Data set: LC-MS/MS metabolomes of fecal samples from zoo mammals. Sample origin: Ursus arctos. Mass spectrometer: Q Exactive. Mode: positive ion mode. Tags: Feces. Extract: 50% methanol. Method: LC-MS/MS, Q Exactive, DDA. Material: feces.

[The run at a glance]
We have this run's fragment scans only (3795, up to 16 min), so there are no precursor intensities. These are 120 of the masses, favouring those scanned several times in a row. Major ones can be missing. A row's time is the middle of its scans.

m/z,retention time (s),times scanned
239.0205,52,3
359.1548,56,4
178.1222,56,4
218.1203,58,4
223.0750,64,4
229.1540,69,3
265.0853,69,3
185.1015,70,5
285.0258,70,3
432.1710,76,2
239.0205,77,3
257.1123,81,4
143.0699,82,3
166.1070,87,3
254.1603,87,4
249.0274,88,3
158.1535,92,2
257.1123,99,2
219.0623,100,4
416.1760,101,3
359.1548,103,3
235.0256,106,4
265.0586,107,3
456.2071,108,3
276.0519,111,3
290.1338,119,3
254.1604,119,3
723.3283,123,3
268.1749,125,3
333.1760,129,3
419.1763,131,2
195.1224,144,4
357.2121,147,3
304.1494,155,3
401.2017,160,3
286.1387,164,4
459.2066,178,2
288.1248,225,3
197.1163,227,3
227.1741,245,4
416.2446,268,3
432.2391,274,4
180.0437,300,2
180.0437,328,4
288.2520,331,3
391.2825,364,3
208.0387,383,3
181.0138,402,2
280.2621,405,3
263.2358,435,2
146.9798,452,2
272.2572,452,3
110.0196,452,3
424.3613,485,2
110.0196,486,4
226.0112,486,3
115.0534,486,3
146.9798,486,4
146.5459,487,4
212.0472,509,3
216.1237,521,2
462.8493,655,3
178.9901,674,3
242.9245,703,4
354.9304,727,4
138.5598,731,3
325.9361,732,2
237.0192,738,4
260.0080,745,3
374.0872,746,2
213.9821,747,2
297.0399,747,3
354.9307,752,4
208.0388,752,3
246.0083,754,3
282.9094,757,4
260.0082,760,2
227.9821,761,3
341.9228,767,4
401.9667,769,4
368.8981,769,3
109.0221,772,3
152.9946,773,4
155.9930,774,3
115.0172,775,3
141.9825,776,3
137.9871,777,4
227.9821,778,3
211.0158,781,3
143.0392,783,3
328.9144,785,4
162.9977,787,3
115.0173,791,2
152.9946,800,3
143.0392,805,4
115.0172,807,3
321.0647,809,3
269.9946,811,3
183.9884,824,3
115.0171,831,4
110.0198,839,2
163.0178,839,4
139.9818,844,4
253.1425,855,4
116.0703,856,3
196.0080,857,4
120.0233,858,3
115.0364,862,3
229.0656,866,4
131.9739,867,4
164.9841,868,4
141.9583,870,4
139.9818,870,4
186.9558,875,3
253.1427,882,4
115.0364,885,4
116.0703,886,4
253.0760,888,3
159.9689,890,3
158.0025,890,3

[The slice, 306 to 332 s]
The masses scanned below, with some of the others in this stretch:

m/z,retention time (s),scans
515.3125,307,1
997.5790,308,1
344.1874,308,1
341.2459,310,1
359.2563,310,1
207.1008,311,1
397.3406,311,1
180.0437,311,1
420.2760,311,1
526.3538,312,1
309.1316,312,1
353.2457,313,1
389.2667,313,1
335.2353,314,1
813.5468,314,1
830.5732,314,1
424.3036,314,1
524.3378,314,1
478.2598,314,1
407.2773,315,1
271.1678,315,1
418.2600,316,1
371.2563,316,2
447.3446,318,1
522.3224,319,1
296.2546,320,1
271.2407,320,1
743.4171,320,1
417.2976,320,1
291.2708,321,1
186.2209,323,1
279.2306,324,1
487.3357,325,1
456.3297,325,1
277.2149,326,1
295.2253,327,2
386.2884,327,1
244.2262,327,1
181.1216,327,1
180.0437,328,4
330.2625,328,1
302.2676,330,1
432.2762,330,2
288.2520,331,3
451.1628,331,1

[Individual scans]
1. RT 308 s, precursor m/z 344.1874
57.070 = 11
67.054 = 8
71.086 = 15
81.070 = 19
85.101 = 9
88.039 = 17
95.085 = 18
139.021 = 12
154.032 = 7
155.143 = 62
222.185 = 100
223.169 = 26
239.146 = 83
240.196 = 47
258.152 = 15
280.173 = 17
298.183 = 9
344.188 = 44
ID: Ion C17H30NO4S+, likely [M+H]+ of C17H29NO4S; structure open. (p = 0.78).
Peak formulas, by exact mass: 57.070 C4H9+; 67.054 C5H7+; 71.086 C5H11+; 81.070 C6H9+; 85.101 C6H13+; 88.039 C3H6NO2+; 95.085 C7H11+; 139.021 C7H7OS+; 154.032 C7H8NOS+; 155.143 C10H19O+; 222.185 C14H24NO+; 223.169 C14H23O2+; 239.146 C14H23OS+; 240.196 C14H26NO2+; 258.152 C13H24NO2S+; 280.173 C16H26NOS+; 298.183 C16H28NO2S+; 344.188 C17H30NO4S+ precursor

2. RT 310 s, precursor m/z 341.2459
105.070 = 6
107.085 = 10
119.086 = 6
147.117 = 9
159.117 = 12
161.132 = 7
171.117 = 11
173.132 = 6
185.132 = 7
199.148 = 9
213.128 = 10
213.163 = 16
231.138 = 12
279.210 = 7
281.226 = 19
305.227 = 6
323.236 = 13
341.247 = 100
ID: Ion formula C23H33O2+; adduct and structure open. (p = 1.00). Likely class: Steroids and steroid derivatives.
Peak formulas, by exact mass: 105.070 C8H9+; 107.085 C8H11+; 119.086 C9H11+; 147.117 C11H15+; 159.117 C12H15+; 161.132 C12H17+; 171.117 C13H15+; 173.132 C13H17+; 185.132 C14H17+; 199.148 C15H19+; 213.128 C15H17O+; 213.163 C16H21+; 231.138 C15H19O2+; 279.210 C21H27+; 281.226 C21H29+; 305.227 C23H29+; 323.236 C23H31O+; 341.247 C23H33O2+ precursor

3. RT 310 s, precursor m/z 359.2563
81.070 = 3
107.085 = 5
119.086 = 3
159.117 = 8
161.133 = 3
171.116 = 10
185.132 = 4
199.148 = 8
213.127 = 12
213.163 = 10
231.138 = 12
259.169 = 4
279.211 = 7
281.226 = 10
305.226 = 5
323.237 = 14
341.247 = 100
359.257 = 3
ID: C23H38O5, [M+H-2H2O]+, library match (level 2). SMILES CC(CC(=O)O)C1CCC2C3C(O)CC4CC(O)CCC4(C)C3CC(O)C12C.
Peak formulas, by exact mass: 107.085 C8H11+; 119.086 C9H11+; 159.117 C12H15+; 161.133 C12H17+; 171.116 C13H15+; 185.132 C14H17+; 199.148 C15H19+; 213.127 C15H17O+; 213.163 C16H21+; 231.138 C15H19O2+; 259.169 C17H23O2+; 279.211 C21H27+; 281.226 C21H29+; 305.226 C23H29+; 323.237 C23H31O+; 341.247 C23H33O2+; 359.257 C23H35O3+ precursor

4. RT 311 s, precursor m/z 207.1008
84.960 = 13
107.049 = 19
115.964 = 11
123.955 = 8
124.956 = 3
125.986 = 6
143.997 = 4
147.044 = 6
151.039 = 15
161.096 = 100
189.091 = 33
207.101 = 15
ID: Ion C12H15O3+, likely [M+H]+ of C12H14O3; structure open. (p = 0.94).
Ranked candidates for C12H14O3 [M+H]+: 0.09 CCCCC1OC(=O)c2cccc(O)c21; 0.09 Dihydrosenkyunolide C, CCCCC1OC(=O)c2ccc(O)cc21; 0.07 CCCCC1OC(=O)c2c(O)cccc21; 0.75 something else
Peak formulas, by exact mass: 107.049 C7H7O+; 147.044 C9H7O2+; 151.039 C8H7O3+; 161.096 C11H13O+; 189.091 C12H13O2+; 207.101 C12H15O3+ precursor

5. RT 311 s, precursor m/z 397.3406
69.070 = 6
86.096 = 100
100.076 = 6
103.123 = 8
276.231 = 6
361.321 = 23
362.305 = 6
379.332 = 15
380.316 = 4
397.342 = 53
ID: Ion C23H45N2O3+, likely [M+H]+ of C23H44N2O3; structure open. (p = 0.76).
Peak formulas, by exact mass: 69.070 C5H9+; 86.096 C5H12N+; 100.076 C5H10NO+; 103.123 C5H15N2+; 361.321 C23H41N2O+; 362.305 C23H40NO2+; 379.332 C23H43N2O2+; 397.342 C23H45N2O3+ precursor

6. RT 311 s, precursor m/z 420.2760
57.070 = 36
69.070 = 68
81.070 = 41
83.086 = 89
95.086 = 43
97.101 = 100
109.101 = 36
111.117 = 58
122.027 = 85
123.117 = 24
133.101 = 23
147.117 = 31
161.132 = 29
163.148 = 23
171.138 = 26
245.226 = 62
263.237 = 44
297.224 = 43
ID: Ion C21H42NO5S+, likely [M+H]+ of C21H41NO5S; structure open. (p = 0.98).
Peak formulas, by exact mass: 57.070 C4H9+; 69.070 C5H9+; 81.070 C6H9+; 83.086 C6H11+; 95.086 C7H11+; 97.101 C7H13+; 109.101 C8H13+; 111.117 C8H15+; 122.027 C3H8NO2S+; 123.117 C9H15+; 133.101 C10H13+; 147.117 C11H15+; 161.132 C12H17+; 163.148 C12H19+; 171.138 C10H19O2+; 245.226 C18H29+; 263.237 C18H31O+; 297.224 C18H33OS+

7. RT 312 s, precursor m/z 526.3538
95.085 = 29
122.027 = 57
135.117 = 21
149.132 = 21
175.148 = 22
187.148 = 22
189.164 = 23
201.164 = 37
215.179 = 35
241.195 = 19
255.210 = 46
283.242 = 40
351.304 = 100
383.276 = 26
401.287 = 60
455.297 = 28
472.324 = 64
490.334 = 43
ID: Ion formula C29H52NO5S+; adduct and structure open. (p = 1.00).
Peak formulas, by exact mass: 95.085 C7H11+; 122.027 C3H8NO2S+; 135.117 C10H15+; 149.132 C11H17+; 175.148 C13H19+; 187.148 C14H19+; 189.164 C14H21+; 201.164 C15H21+; 215.179 C16H23+; 241.195 C18H25+; 255.210 C19H27+; 283.242 C21H31+; 351.304 C26H39+; 383.276 C26H39S+; 401.287 C26H41OS+; 455.297 C29H43O2S+; 472.324 C29H46NO2S+; 490.334 C29H48NO3S+

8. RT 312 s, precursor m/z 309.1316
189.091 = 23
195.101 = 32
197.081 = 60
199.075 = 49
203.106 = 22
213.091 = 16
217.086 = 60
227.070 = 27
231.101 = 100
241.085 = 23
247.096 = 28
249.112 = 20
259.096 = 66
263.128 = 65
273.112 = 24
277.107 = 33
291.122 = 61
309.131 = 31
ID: Ion C16H21O6+, likely [M+H]+ of C16H20O6; structure open. (p = 0.97).
Peak formulas, by exact mass: 189.091 C12H13O2+; 195.101 C11H15O3+; 197.081 C10H13O4+; 199.075 C13H11O2+; 203.106 C13H15O2+; 213.091 C14H13O2+; 217.086 C13H13O3+; 227.070 C14H11O3+; 231.101 C14H15O3+; 241.085 C15H13O3+; 247.096 C14H15O4+; 249.112 C14H17O4+; 259.096 C15H15O4+; 263.128 C15H19O4+; 273.112 C16H17O4+; 277.107 C15H17O5+; 291.122 C16H19O5+; 309.131 C16H21O6+ precursor

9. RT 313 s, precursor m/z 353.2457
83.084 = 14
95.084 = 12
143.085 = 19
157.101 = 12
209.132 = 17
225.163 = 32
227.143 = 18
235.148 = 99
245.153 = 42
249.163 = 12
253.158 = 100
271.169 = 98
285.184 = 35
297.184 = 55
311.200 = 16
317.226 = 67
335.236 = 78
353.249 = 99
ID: Ion formula C24H33O2+; adduct and structure open. Possibly formed in the source. (p = 0.99).
Peak formulas, by exact mass: 143.085 C11H11+; 157.101 C12H13+; 209.132 C16H17+; 225.163 C17H21+; 227.143 C16H19O+; 235.148 C18H19+; 245.153 C16H21O2+; 249.163 C19H21+; 253.158 C18H21O+; 271.169 C18H23O2+; 285.184 C19H25O2+; 297.184 C20H25O2+; 311.200 C21H27O2+; 317.226 C24H29+; 335.236 C24H31O+; 353.249 C24H33O2+ precursor

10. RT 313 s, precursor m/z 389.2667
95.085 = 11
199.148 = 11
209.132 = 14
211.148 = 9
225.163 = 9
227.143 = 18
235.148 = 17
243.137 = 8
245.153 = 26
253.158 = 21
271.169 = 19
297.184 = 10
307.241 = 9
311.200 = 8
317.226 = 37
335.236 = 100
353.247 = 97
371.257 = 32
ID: Ion formula C24H37O4+; adduct and structure open. (p = 1.00). Likely class: Steroids and steroid derivatives.
Peak formulas, by exact mass: 95.085 C7H11+; 199.148 C15H19+; 209.132 C16H17+; 211.148 C16H19+; 225.163 C17H21+; 227.143 C16H19O+; 243.137 C16H19O2+; 245.153 C16H21O2+; 271.169 C18H23O2+; 307.241 C23H31+; 311.200 C21H27O2+; 317.226 C24H29+; 335.236 C24H31O+; 353.247 C24H33O2+; 371.257 C24H35O3+

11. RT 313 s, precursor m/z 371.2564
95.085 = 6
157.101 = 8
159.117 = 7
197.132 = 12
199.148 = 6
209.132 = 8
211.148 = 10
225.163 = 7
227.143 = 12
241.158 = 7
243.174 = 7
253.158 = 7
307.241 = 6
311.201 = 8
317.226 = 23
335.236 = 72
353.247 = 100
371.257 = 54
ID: Ion formula C24H35O3+; adduct and structure open. (p = 1.00). Likely class: Steroids and steroid derivatives.
Peak formulas, by exact mass: 95.085 C7H11+; 157.101 C12H13+; 159.117 C12H15+; 197.132 C15H17+; 199.148 C15H19+; 209.132 C16H17+; 211.148 C16H19+; 225.163 C17H21+; 227.143 C16H19O+; 241.158 C17H21O+; 243.174 C17H23O+; 253.158 C18H21O+; 307.241 C23H31+; 311.201 C21H27O2+; 317.226 C24H29+; 335.236 C24H31O+; 353.247 C24H33O2+; 371.257 C24H35O3+ precursor

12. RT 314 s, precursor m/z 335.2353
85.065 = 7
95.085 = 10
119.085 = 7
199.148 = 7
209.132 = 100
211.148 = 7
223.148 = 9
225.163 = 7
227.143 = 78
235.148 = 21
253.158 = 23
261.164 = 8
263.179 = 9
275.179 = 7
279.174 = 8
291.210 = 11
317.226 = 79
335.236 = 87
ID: Tentative composition C24H31O+. Possibly formed in the source. (p = 0.85).
Peak formulas, by exact mass: 85.065 C5H9O+; 95.085 C7H11+; 119.085 C9H11+; 199.148 C15H19+; 209.132 C16H17+; 211.148 C16H19+; 223.148 C17H19+; 225.163 C17H21+; 227.143 C16H19O+; 235.148 C18H19+; 253.158 C18H21O+; 261.164 C20H21+; 263.179 C20H23+; 275.179 C21H23+; 279.174 C20H23O+; 291.210 C22H27+; 317.226 C24H29+; 335.236 C24H31O+ precursor

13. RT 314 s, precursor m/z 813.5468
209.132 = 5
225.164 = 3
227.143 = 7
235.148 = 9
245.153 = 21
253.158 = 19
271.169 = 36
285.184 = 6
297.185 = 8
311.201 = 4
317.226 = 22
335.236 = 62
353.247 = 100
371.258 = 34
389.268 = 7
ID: Ion formula C48H77O10+; adduct and structure open. (p = 1.00).
Peak formulas, by exact mass: 209.132 C16H17+; 227.143 C16H19O+; 235.148 C18H19+; 245.153 C16H21O2+; 253.158 C18H21O+; 271.169 C18H23O2+; 285.184 C19H25O2+; 297.185 C20H25O2+; 317.226 C24H29+; 335.236 C24H31O+; 353.247 C24H33O2+; 371.258 C24H35O3+; 389.268 C24H37O4+

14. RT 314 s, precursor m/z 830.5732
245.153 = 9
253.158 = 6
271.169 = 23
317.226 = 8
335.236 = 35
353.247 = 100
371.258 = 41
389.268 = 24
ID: Likely 3-Dehydrocholic acid, CC(CCC(=O)O)C1CCC2C3C(O)CC4CC(=O)CCC4(C)C3CC(O)C12C or a close isomer (C24H38O5, [2M+NH4]+). (p = 0.76). Likely class: Steroids and steroid derivatives. Another ion of the same compound would help confirm this.
Peak formulas, by exact mass: 245.153 C16H21O2+; 253.158 C18H21O+; 271.169 C18H23O2+; 317.226 C24H29+; 335.236 C24H31O+; 353.247 C24H33O2+; 371.258 C24H35O3+; 389.268 C24H37O4+

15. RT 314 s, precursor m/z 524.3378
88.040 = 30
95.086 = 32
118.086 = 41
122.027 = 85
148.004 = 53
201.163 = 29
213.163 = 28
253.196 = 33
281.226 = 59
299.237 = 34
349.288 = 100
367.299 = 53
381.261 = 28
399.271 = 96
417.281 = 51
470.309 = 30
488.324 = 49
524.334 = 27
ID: Ion formula C29H50NO5S+; adduct and structure open. (p = 0.99).
Peak formulas, by exact mass: 88.040 C3H6NO2+; 95.086 C7H11+; 118.086 C5H12NO2+; 122.027 C3H8NO2S+; 201.163 C15H21+; 213.163 C16H21+; 281.226 C21H29+; 299.237 C21H31O+; 349.288 C26H37+; 367.299 C26H39O+; 381.261 C26H37S+; 399.271 C26H39OS+; 417.281 C26H41O2S+; 470.309 C29H44NO2S+; 524.334 C29H50NO5S+ precursor

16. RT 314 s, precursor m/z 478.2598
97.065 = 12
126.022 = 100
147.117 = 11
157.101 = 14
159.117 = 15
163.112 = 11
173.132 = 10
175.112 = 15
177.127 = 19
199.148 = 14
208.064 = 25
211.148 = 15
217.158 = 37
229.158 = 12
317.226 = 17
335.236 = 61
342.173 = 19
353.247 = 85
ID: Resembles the [M+H-2H2O]+ spectrum of taurohyocholic acid (CC(CCC(=O)NCCS(=O)(=O)O)C1CCC2C3C(O)C(O)C4CC(O)CCC4(C)C3CCC12C, m/z 480.2778); the precursor differs by -H2. Ion formula C26H40NO5S+. Treat the relationship as a lead only.
Peak formulas, by exact mass: 126.022 C2H8NO3S+; 147.117 C11H15+; 157.101 C12H13+; 159.117 C12H15+; 163.112 C11H15O+; 173.132 C13H17+; 175.112 C12H15O+; 177.127 C12H17O+; 199.148 C15H19+; 208.064 C7H14NO4S+; 211.148 C16H19+; 317.226 C24H29+; 335.236 C24H31O+; 353.247 C24H33O2+

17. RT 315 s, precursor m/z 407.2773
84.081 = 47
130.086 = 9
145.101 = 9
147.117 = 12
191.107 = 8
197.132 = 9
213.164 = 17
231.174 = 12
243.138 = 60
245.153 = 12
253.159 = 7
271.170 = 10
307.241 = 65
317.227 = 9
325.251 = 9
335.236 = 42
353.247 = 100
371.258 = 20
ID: Comes out with scan 14, and the two masses fit one molecule, C24H38O5, as [2M+NH4]+ there and [M+H]+ here. From this scan alone: [M+H]+, C24H38O5, C1CC2C3C(O)CC4CC(O)CCC4(C)C3CC(=O)C2(C)C1C(C)CCC(=O)O, 3-alpha-7-beta-12-keto [level 2].
Peak formulas, by exact mass: 145.101 C11H13+; 147.117 C11H15+; 191.107 C12H15O2+; 197.132 C15H17+; 213.164 C16H21+; 231.174 C16H23O+; 245.153 C16H21O2+; 307.241 C23H31+; 317.227 C24H29+; 325.251 C23H33O+; 335.236 C24H31O+; 353.247 C24H33O2+; 371.258 C24H35O3+

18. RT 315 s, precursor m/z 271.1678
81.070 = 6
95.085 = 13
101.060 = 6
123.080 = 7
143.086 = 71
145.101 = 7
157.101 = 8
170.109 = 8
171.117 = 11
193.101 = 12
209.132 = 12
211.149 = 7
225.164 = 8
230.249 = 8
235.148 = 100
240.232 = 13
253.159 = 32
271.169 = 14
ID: Ion formula C18H23O2+; adduct and structure open. (p = 0.99).
Peak formulas, by exact mass: 81.070 C6H9+; 95.085 C7H11+; 101.060 C5H9O2+; 123.080 C8H11O+; 143.086 C11H11+; 145.101 C11H13+; 157.101 C12H13+; 171.117 C13H15+; 193.101 C15H13+; 209.132 C16H17+; 211.149 C16H19+; 225.164 C17H21+; 235.148 C18H19+; 253.159 C18H21O+; 271.169 C18H23O2+ precursor

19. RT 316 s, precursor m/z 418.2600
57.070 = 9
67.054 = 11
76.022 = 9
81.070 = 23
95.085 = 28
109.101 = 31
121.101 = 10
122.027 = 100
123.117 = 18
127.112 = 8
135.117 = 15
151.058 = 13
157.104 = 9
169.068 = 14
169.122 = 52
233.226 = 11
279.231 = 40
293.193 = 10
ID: Ion C21H40NO5S+, likely [M+H]+ of C21H39NO5S; structure open. (p = 0.95).
Peak formulas, by exact mass: 57.070 C4H9+; 67.054 C5H7+; 76.022 C2H6NS+; 81.070 C6H9+; 95.085 C7H11+; 109.101 C8H13+; 121.101 C9H13+; 122.027 C3H8NO2S+; 123.117 C9H15+; 127.112 C8H15O+; 135.117 C10H15+; 151.058 C9H11S+; 157.104 C9H17S+; 169.068 C9H13OS+; 169.122 C10H17O2+; 233.226 C17H29+; 279.231 C18H31O2+; 293.193 C18H29OS+

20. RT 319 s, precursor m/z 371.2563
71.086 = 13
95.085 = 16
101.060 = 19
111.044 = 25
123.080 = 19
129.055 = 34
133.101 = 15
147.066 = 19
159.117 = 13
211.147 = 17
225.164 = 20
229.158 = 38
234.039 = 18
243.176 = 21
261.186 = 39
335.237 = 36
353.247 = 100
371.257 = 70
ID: Elutes with scan 14, and the two masses fit one molecule, C24H38O5, as [2M+NH4]+ there and [M+H-2H2O]+ here. So this ion is probably C24H35O3+.
Peak formulas, by exact mass: 71.086 C5H11+; 95.085 C7H11+; 101.060 C5H9O2+; 111.044 C6H7O2+; 123.080 C8H11O+; 129.055 C6H9O3+; 133.101 C10H13+; 159.117 C12H15+; 211.147 C16H19+; 225.164 C17H21+; 229.158 C16H21O+; 261.186 C17H25O2+; 335.237 C24H31O+; 353.247 C24H33O2+; 371.257 C24H35O3+ precursor

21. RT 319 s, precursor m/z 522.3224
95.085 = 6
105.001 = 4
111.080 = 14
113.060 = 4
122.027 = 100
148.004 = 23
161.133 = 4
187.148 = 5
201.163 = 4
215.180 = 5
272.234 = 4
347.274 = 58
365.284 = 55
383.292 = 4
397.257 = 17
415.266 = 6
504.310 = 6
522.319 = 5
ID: Tentative composition C29H48NO5S+. (p = 0.77).
Peak formulas, by exact mass: 95.085 C7H11+; 111.080 C7H11O+; 113.060 C6H9O2+; 122.027 C3H8NO2S+; 161.133 C12H17+; 187.148 C14H19+; 201.163 C15H21+; 215.180 C16H23+; 347.274 C26H35+; 365.284 C26H37O+; 397.257 C26H37OS+; 415.266 C26H39O2S+; 522.319 C29H48NO5S+ precursor

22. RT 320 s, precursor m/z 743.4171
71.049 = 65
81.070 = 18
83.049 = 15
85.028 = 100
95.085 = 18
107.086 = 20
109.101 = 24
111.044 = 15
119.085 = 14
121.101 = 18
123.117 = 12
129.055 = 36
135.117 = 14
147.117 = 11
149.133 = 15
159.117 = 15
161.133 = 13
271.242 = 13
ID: Ion formula C38H63O14+; adduct and structure open. (p = 0.94).
Peak formulas, by exact mass: 71.049 C4H7O+; 81.070 C6H9+; 83.049 C5H7O+; 85.028 C4H5O2+; 95.085 C7H11+; 107.086 C8H11+; 109.101 C8H13+; 111.044 C6H7O2+; 119.085 C9H11+; 121.101 C9H13+; 123.117 C9H15+; 129.055 C6H9O3+; 135.117 C10H15+; 147.117 C11H15+; 149.133 C11H17+; 159.117 C12H15+; 161.133 C12H17+; 271.242 C20H31+

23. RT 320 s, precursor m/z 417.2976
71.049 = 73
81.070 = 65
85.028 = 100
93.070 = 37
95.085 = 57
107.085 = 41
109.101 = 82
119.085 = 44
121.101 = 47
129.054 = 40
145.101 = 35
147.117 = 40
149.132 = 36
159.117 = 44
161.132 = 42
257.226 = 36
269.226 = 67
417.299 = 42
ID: Ion formula C26H41O4+; adduct and structure open. (p = 0.99).
Peak formulas, by exact mass: 71.049 C4H7O+; 81.070 C6H9+; 85.028 C4H5O2+; 93.070 C7H9+; 95.085 C7H11+; 107.085 C8H11+; 109.101 C8H13+; 119.085 C9H11+; 121.101 C9H13+; 129.054 C6H9O3+; 145.101 C11H13+; 147.117 C11H15+; 149.132 C11H17+; 159.117 C12H15+; 161.132 C12H17+; 257.226 C19H29+; 269.226 C20H29+; 417.299 C26H41O4+ precursor

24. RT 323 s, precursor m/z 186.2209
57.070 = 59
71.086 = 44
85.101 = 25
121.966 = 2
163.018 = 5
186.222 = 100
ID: Ion formula C12H28N+; adduct and structure open. (p = 1.00).
Peak formulas, by exact mass: 57.070 C4H9+; 71.086 C5H11+; 85.101 C6H13+; 186.222 C12H28N+ precursor

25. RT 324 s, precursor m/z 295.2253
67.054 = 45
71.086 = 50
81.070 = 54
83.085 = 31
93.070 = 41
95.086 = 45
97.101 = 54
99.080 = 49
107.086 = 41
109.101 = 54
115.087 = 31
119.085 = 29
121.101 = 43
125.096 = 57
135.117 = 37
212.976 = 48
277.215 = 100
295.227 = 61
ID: Ion formula C18H31O3+; adduct and structure open. (p = 1.00).
Peak formulas, by exact mass: 67.054 C5H7+; 71.086 C5H11+; 81.070 C6H9+; 83.085 C6H11+; 93.070 C7H9+; 95.086 C7H11+; 97.101 C7H13+; 99.080 C6H11O+; 107.086 C8H11+; 109.101 C8H13+; 119.085 C9H11+; 121.101 C9H13+; 125.096 C8H13O+; 135.117 C10H15+; 277.215 C18H29O2+; 295.227 C18H31O3+ precursor

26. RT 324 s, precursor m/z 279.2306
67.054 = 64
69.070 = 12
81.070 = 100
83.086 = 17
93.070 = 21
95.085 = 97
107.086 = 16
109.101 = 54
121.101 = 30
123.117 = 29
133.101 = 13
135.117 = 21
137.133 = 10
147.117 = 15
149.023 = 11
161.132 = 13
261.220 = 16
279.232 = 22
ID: Ion formula C18H31O2+; adduct and structure open. (p = 1.00).
Peak formulas, by exact mass: 67.054 C5H7+; 69.070 C5H9+; 81.070 C6H9+; 83.086 C6H11+; 93.070 C7H9+; 95.085 C7H11+; 107.086 C8H11+; 109.101 C8H13+; 121.101 C9H13+; 123.117 C9H15+; 133.101 C10H13+; 135.117 C10H15+; 137.133 C10H17+; 147.117 C11H15+; 161.132 C12H17+; 261.220 C18H29O+; 279.232 C18H31O2+ precursor

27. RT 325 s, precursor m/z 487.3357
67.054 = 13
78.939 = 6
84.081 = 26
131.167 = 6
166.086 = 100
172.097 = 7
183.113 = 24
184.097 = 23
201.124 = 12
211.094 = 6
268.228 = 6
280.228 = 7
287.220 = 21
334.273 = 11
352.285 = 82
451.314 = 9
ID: Formula candidates: C25H47N2O7+ 0.59. Under C25H47N2O7+: fragment formulas: 352.285 C21H38NO3+, 334.273 C21H36NO2+, 280.228 C17H30NO2+, 268.228 C16H30NO2+, 201.124 C9H17N2O3+, 184.097 C9H14NO3+, 183.113 C9H15N2O2+, 172.097 C8H14NO3+, 166.086 C9H12NO2+, 84.081 C5H10N+, 67.054 C5H7+. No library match.

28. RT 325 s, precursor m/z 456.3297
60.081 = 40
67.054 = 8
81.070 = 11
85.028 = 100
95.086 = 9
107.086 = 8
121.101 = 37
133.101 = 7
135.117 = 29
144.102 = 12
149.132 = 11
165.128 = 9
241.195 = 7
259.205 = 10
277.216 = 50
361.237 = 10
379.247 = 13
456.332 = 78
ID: Lipid: CAR 18:2;O2 (C25H45NO6, [M+H]+).
Peak formulas, by exact mass: 60.081 C3H10N+; 67.054 C5H7+; 81.070 C6H9+; 85.028 C4H5O2+; 95.086 C7H11+; 107.086 C8H11+; 121.101 C9H13+; 133.101 C10H13+; 135.117 C10H15+; 144.102 C7H14NO2+; 149.132 C11H17+; 165.128 C11H17O+; 241.195 C18H25+; 277.216 C18H29O2+; 361.237 C22H33O4+; 379.247 C22H35O5+; 456.332 C25H46NO6+ precursor

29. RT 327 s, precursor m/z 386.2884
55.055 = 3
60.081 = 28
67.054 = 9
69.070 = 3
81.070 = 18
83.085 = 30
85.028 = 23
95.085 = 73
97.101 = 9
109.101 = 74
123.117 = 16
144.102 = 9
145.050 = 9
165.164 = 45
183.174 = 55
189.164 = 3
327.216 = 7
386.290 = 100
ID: Ion formula C21H40NO5+; adduct and structure open. (p = 1.00).
Peak formulas, by exact mass: 55.055 C4H7+; 60.081 C3H10N+; 67.054 C5H7+; 69.070 C5H9+; 81.070 C6H9+; 83.085 C6H11+; 85.028 C4H5O2+; 95.085 C7H11+; 97.101 C7H13+; 109.101 C8H13+; 123.117 C9H15+; 144.102 C7H14NO2+; 145.050 C6H9O4+; 165.164 C12H21+; 183.174 C12H23O+; 327.216 C18H31O5+; 386.290 C21H40NO5+ precursor

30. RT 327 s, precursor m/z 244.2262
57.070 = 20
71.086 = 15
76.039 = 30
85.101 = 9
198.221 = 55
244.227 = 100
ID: C14H29NO2, [M+H]+, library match (level 2). SMILES CCCCCCCCCCCCNCC(=O)O Branching and double-bond position are not determined by this spectrum.
Peak formulas, by exact mass: 57.070 C4H9+; 71.086 C5H11+; 76.039 C2H6NO2+; 85.101 C6H13+; 198.221 C13H28N+; 244.227 C14H30NO2+ precursor

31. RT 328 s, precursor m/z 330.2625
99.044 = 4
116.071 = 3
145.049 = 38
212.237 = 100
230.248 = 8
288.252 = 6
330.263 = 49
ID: Ion C18H36NO4+, likely [M+H]+ of C18H35NO4; structure open. (p = 0.97).
Peak formulas, by exact mass: 99.044 C5H7O2+; 145.049 C6H9O4+; 212.237 C14H30N+; 230.248 C14H32NO+; 330.263 C18H36NO4+ precursor

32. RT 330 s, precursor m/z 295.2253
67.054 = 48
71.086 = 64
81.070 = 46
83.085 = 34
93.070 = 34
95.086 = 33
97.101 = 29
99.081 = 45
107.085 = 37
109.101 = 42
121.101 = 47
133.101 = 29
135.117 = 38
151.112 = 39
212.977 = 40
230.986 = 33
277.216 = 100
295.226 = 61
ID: Ion formula C18H31O3+; adduct and structure open. (p = 1.00).
Peak formulas, by exact mass: 67.054 C5H7+; 71.086 C5H11+; 81.070 C6H9+; 83.085 C6H11+; 93.070 C7H9+; 95.086 C7H11+; 97.101 C7H13+; 99.081 C6H11O+; 107.085 C8H11+; 109.101 C8H13+; 121.101 C9H13+; 133.101 C10H13+; 135.117 C10H15+; 151.112 C10H15O+; 277.216 C18H29O2+; 295.226 C18H31O3+ precursor

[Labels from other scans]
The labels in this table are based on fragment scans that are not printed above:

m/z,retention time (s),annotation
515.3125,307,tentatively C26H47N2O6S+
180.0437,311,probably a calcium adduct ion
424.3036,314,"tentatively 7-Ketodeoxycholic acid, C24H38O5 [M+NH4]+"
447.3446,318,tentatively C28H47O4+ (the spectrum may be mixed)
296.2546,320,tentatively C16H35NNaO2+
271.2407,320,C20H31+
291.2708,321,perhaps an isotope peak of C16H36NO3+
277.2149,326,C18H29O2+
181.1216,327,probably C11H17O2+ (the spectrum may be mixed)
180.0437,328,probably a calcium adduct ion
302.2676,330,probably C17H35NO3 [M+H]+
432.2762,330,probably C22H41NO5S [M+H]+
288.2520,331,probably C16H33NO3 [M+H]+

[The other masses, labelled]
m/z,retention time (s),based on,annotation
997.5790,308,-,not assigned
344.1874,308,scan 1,probably C17H29NO4S [M+H]+
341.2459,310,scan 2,C23H33O2+
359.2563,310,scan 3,"putatively CC(CC(=O)O)C1CCC2C3C(O)CC4CC(O)CCC4(C)C3CC(O)C12C, C23H38O5 [M+H-2H2O]+"
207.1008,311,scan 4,probably C12H14O3 [M+H]+
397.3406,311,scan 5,probably C23H44N2O3 [M+H]+
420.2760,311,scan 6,probably C21H41NO5S [M+H]+
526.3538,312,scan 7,C29H52NO5S+
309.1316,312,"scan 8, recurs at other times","probably C16H20O6 [M+H]+ (perhaps background, or a peak's tail)"
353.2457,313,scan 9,C24H33O2+
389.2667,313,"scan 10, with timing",probably [M+H-H2O]+ of the molecule that gives 407.2773 (putatively 3-alpha-7-beta-12-keto)
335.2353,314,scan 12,tentatively C24H31O+
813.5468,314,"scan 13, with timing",probably [2M+H]+ of the molecule that gives 407.2773 (putatively 3-alpha-7-beta-12-keto)
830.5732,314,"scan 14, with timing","likely 3-Dehydrocholic acid or an isomer, C24H38O5 [2M+NH4]+, though it may just be [2M+NH4]+ of the molecule that gives 407.2773 (putatively 3-alpha-7-beta-12-keto)"
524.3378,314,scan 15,C29H50NO5S+
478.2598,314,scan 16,C26H40NO5S+
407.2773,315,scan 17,"putatively 3-alpha-7-beta-12-keto, C24H38O5 [M+H]+"
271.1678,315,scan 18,C18H23O2+
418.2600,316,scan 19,probably C21H39NO5S [M+H]+
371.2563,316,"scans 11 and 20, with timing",probably [M+H-2H2O]+ of the molecule that gives 407.2773 (putatively 3-alpha-7-beta-12-keto)
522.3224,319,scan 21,tentatively C29H48NO5S+
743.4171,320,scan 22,C38H63O14+
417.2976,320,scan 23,C26H41O4+
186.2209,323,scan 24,C12H28N+
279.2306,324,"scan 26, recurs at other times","C18H31O2+ (perhaps background, or a peak's tail)"
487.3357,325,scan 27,not assigned
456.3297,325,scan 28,"CAR 18:2;O2, C25H45NO6 [M+H]+"
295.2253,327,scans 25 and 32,C18H31O3+
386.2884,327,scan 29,C21H40NO5+
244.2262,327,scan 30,"putatively CCCCCCCCCCCCNCC(=O)O or an isomer, C14H29NO2 [M+H]+, usually a lab contaminant"
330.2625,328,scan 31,probably C18H35NO4 [M+H]+
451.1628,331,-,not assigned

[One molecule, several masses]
- At 315 s, 4 masses probably come from one molecule, putatively 3-alpha-7-beta-12-keto (C24H38O5): 407.2773 [M+H]+, 389.2667 [M+H-H2O]+, 371.2563 [M+H-2H2O]+ and 813.5468 [2M+H]+.